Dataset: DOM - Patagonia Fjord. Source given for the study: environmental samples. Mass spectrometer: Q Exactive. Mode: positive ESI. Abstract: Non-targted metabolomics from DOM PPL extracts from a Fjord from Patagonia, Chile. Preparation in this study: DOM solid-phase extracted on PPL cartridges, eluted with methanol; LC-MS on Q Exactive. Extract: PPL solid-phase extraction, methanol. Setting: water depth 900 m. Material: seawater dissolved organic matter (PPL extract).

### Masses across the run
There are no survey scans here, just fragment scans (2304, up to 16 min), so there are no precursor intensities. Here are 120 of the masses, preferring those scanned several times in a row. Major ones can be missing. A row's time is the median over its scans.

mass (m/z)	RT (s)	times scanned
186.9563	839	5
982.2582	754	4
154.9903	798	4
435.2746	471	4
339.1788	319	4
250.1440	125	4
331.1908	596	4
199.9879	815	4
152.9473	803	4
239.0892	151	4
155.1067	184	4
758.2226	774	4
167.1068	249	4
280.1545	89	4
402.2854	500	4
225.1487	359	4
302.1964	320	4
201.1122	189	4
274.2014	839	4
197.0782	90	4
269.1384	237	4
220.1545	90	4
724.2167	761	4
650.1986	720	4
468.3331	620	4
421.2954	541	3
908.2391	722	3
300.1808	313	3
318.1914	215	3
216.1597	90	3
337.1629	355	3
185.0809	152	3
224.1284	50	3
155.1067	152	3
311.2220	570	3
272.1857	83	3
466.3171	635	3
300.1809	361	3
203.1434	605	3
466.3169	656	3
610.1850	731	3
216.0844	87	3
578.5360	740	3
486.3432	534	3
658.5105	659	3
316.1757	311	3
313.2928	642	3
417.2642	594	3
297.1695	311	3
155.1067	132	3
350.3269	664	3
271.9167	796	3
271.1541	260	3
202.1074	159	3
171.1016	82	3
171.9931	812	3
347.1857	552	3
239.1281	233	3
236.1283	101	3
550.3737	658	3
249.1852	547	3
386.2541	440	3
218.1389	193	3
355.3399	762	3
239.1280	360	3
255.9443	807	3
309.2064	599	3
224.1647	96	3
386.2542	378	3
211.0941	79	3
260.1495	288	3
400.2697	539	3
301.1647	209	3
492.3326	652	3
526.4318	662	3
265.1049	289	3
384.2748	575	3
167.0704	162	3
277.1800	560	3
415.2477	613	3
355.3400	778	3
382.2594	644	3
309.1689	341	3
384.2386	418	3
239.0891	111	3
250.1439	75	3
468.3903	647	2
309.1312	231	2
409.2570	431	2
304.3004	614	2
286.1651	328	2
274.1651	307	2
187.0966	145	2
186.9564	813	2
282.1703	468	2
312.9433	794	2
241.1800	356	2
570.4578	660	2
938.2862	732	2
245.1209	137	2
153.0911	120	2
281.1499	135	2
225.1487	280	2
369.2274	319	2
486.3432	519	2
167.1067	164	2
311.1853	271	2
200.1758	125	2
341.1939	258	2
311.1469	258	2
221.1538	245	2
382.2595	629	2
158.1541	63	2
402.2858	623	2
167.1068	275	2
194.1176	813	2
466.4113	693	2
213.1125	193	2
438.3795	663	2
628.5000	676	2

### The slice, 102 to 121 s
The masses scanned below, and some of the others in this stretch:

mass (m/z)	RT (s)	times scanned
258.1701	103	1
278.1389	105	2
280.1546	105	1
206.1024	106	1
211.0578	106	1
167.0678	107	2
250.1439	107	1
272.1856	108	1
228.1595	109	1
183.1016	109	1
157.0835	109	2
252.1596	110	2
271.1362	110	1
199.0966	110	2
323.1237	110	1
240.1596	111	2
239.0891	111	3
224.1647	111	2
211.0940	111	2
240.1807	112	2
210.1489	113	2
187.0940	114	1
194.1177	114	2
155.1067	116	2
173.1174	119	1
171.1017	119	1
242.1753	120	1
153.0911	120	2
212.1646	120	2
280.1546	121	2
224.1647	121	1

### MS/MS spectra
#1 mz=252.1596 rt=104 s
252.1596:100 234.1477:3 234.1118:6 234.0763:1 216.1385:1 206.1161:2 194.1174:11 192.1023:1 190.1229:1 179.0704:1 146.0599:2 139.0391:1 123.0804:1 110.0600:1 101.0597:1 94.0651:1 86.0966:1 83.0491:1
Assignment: Composition C14H22NO3+; not identified further. (p = 0.98).
Ranked candidates for C14H21NO3 [M+H]+: 8-(4-hydroxyanilino)octanoic acid, O=C(O)CCCCCCCNc1ccc(O)cc1: 8%; COc1cc(CCNC(C)CC(C)=O)ccc1O: 3%; not listed: 89%

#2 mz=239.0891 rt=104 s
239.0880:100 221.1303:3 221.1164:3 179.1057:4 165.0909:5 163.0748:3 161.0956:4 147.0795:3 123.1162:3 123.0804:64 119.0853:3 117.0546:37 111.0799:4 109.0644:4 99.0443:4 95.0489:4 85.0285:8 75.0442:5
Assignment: Ion formula probably C10H16NaO5+. This spectrum alone may not be enough to confirm it. (p = 0.70)

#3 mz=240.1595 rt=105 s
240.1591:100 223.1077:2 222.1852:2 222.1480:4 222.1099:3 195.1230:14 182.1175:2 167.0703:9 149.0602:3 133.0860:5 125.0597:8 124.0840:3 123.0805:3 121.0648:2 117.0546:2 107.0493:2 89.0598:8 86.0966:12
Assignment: Precursor loses H2O to 222.1480. Fragment formulas: 222.1480 C13H20NO2+, 167.0703 C9H11O3+, 125.0597 C7H9O2+, 117.0546 C5H9O3+, 107.0493 C7H7O+, 86.0966 C5H12N+. Ion formula probably C13H22NO3+. (p = 0.78)

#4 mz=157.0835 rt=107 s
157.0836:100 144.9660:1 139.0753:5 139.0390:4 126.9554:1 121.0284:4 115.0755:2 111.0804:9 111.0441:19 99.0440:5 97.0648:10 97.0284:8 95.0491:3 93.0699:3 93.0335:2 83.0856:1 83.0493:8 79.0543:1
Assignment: Fragments with one fitting formula: 115.0755 C6H11O2+, 111.0441 C6H7O2+, 99.0440 C5H7O2+, 97.0284 C5H5O2+, 83.0493 C5H7O+. Formula: undetermined. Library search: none.

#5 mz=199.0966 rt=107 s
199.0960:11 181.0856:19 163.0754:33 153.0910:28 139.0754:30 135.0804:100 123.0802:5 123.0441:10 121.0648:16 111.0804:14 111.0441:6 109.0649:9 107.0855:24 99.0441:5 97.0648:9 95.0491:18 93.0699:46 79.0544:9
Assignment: Fragment formulas: 163.0754 C10H11O2+, 93.0699 C7H9+. C10H15O4+; most likely C10H14O4 as [M+H]+. No structure assigned. (p = 0.85)

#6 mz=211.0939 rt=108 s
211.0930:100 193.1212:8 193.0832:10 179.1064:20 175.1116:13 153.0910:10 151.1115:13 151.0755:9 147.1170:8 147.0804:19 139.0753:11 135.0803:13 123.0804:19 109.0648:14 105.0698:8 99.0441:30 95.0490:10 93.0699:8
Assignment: Precursor loses H2O to 193.0832. Ion formula probably C9H16NaO4+. This scan alone may not settle the call. (p = 0.82)

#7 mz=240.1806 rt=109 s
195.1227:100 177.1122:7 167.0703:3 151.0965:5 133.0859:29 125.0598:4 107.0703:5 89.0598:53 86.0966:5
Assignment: Precursor loses C2H7N to 195.1227. Assigned ions: 195.1227 C8H19O5+, 177.1122 C8H17O4+, 151.0965 C6H15O4+, 107.0703 C4H11O3+, 89.0598 C4H9O2+. Likely 3,6,9,12-Tetraoxatetradecan-1-ol, CCOCCOCCOCCOCCO (C10H22O5, [M+NH4]+). (p = 0.73). Likely class: Organooxygen compounds.
Ranked candidates for C10H22O5 [M+NH4]+: 3,6,9,12-Tetraoxatetradecan-1-ol, CCOCCOCCOCCOCCO: 73%; not listed: 27%

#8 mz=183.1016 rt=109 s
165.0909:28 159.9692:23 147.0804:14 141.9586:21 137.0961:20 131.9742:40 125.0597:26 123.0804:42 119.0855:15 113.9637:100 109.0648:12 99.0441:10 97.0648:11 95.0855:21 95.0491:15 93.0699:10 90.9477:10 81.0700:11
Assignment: Precursor loses H2O to 165.0909, 2 H2O to 147.0804, CH2O2 to 137.0961, CH2O2 + H2O to 119.0855. C10H15O3+; most likely C10H14O3 as [M+H]+. No structure assigned. (p = 0.78)

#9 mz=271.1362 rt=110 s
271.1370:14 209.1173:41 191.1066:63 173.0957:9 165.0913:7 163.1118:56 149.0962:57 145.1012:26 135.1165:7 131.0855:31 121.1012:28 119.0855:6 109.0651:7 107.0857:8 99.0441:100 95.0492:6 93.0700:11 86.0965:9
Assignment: Tentative formulas, best first: C14H23O3S+, score 0.78. Assuming C14H23O3S+: fragments: 191.1066 C12H15O2+, 99.0441 C5H7O2+. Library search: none.

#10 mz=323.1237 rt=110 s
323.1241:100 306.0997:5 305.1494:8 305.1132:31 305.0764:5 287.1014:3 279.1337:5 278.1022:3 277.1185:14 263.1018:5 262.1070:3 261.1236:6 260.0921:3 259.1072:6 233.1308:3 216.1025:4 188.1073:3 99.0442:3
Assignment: Composition C15H19N2O6+; not identified further. (p = 0.99)

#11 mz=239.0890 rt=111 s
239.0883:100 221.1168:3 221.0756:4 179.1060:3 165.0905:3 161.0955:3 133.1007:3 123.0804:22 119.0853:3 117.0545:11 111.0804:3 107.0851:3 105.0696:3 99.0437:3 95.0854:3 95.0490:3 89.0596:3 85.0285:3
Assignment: Composition C10H16NaO5+; not identified further. Another ion of the same compound would help confirm this. (p = 0.95)

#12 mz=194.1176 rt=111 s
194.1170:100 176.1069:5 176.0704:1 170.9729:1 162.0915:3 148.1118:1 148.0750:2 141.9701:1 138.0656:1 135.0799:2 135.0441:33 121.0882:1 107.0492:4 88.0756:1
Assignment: Composition C11H16NO2+; not identified further. (p = 1.00)

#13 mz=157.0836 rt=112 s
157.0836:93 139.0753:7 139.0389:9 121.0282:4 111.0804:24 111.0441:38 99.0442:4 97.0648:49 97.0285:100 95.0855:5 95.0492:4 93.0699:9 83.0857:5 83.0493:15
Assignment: Fragments with one fitting formula: 111.0441 C6H7O2+, 97.0285 C5H5O2+, 83.0493 C5H7O+. Formula: undetermined. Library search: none.

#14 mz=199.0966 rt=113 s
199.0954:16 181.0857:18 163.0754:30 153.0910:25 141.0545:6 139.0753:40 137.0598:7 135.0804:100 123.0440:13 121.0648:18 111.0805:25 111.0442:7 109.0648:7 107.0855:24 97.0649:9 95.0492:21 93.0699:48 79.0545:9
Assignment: C10H15O4+; most likely C10H14O4 as [M+H]+. No structure assigned. (p = 0.85)

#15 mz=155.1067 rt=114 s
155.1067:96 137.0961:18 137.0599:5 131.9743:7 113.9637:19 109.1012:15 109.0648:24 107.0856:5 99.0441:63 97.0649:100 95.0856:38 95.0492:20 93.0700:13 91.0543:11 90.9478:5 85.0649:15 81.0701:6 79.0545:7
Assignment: Composition C9H15O2+; not identified further. (p = 1.00)

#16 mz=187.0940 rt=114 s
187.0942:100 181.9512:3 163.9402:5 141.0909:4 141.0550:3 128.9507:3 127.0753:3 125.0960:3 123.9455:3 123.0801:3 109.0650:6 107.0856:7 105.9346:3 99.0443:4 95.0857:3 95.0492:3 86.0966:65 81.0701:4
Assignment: Formula: undetermined. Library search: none.

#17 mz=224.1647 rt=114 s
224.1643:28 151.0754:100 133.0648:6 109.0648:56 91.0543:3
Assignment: Fragment formulas: 151.0754 C9H11O2+, 109.0648 C7H9O+. Composition C13H22NO2+; not identified further. (p = 1.00)

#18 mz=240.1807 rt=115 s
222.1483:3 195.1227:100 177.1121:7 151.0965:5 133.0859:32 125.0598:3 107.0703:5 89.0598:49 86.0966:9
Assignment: Precursor loses C2H7N to 195.1227. Likely 3,6,9,12-Tetraoxatetradecan-1-ol, CCOCCOCCOCCOCCO (C10H22O5, [M+NH4]+). (p = 0.72). Likely class: Organooxygen compounds.
Ranked candidates for C10H22O5 [M+NH4]+: 3,6,9,12-Tetraoxatetradecan-1-ol, CCOCCOCCOCCOCCO: 72%; not listed: 28%

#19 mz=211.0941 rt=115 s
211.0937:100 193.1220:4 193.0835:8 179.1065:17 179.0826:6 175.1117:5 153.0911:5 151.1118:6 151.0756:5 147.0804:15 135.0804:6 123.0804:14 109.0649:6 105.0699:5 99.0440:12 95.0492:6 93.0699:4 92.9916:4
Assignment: Precursor loses H2O to 193.0835. Ion formula probably C9H16NaO4+. This scan alone may not settle the call. (p = 0.85)

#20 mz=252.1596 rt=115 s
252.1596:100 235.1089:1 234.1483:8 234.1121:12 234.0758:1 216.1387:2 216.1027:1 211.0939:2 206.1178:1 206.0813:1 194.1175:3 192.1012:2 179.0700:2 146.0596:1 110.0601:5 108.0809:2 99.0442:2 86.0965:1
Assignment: Precursor loses H2O to 234.1483, 2 H2O to 216.1387, C2H6O to 206.1178. Ion formula probably C14H22NO3+. (p = 0.87).
Ranked candidates for C14H21NO3 [M+H]+: CC(C)NC1CCc2c(ccc(O)c2CO)C1O: 19%; 8-(4-hydroxyanilino)octanoic acid, O=C(O)CCCCCCCNc1ccc(O)cc1: 7%; CC(C)C(=O)C1C2C(=O)NC(C)C23CCC1(C)O3: 3%; not listed: 71%

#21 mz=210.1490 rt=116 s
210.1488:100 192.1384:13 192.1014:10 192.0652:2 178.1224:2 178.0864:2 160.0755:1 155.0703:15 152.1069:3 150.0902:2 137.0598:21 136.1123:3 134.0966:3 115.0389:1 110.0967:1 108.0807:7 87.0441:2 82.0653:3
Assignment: Composition C12H20NO2+; not identified further. (p = 0.98)

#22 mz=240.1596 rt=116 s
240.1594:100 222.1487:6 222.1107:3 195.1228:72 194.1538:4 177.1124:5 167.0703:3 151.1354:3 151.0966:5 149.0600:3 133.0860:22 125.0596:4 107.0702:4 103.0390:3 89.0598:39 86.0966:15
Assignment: C13H22NO3+; most likely C13H21NO3 as [M+H]+. No structure assigned. This scan alone may not settle the call. (p = 0.72)

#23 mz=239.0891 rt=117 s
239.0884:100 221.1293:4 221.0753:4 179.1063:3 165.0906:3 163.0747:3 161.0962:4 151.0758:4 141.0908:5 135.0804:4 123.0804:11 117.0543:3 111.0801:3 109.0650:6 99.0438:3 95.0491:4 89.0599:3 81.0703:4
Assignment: Composition C10H16NaO5+; not identified further. Another ion of the same compound would help confirm this. (p = 0.98)

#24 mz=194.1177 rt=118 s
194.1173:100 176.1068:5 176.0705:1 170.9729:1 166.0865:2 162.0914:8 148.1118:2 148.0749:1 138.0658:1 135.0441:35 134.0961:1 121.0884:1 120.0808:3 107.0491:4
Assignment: Composition C11H16NO2+; not identified further. (p = 1.00)

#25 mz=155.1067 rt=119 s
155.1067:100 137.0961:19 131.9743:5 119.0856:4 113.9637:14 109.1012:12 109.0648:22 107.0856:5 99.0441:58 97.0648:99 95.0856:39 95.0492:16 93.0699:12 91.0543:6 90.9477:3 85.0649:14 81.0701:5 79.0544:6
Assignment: Composition C9H15O2+; not identified further. (p = 1.00)

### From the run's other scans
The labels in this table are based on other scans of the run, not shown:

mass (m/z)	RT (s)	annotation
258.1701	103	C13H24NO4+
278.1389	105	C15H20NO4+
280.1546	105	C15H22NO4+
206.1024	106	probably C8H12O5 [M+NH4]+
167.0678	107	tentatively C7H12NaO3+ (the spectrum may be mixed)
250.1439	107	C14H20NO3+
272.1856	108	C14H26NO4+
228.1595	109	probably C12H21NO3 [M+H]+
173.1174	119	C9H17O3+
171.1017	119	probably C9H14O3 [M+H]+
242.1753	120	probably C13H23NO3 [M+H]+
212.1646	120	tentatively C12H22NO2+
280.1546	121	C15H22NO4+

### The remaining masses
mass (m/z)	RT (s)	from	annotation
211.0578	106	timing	probably [M+Na]+ of the molecule that gives 206.1024 (C8H12O5)
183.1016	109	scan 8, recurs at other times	probably C10H14O3 [M+H]+ (perhaps background, or a peak's tail)
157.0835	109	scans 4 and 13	no label
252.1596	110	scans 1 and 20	C14H22NO3+
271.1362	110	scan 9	no label
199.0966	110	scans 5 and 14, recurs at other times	probably C10H14O4 [M+H]+ (perhaps background, or a peak's tail)
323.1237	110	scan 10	C15H19N2O6+
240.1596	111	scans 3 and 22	probably C13H21NO3 [M+H]+
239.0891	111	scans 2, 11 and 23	tentatively C10H16NaO5+
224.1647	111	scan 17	C13H22NO2+
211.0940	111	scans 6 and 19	tentatively C9H16NaO4+
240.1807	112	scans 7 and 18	likely 3,6,9,12-Tetraoxatetradecan-1-ol, C10H22O5 [M+NH4]+, usually a lab contaminant
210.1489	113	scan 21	C12H20NO2+
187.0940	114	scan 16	no label
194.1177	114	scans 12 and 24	C11H16NO2+
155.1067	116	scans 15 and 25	C9H15O2+
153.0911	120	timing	probably [M+H-H2O]+ of the molecule that gives 171.1017 (C9H14O3)
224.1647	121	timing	probably [M+H-H2O]+ of the molecule that gives 242.1753 (C13H23NO3)

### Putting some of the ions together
- At 106 s, 2 masses probably come from one molecule, C8H12O5: 206.1024 [M+NH4]+ and 211.0578 [M+Na]+.
- At 119 s, 2 masses probably come from one molecule, C9H14O3: 171.1017 [M+H]+ and 153.0911 [M+H-H2O]+.
- At 120 s, 2 masses probably come from one molecule, C13H23NO3: 242.1753 [M+H]+ and 224.1647 [M+H-H2O]+.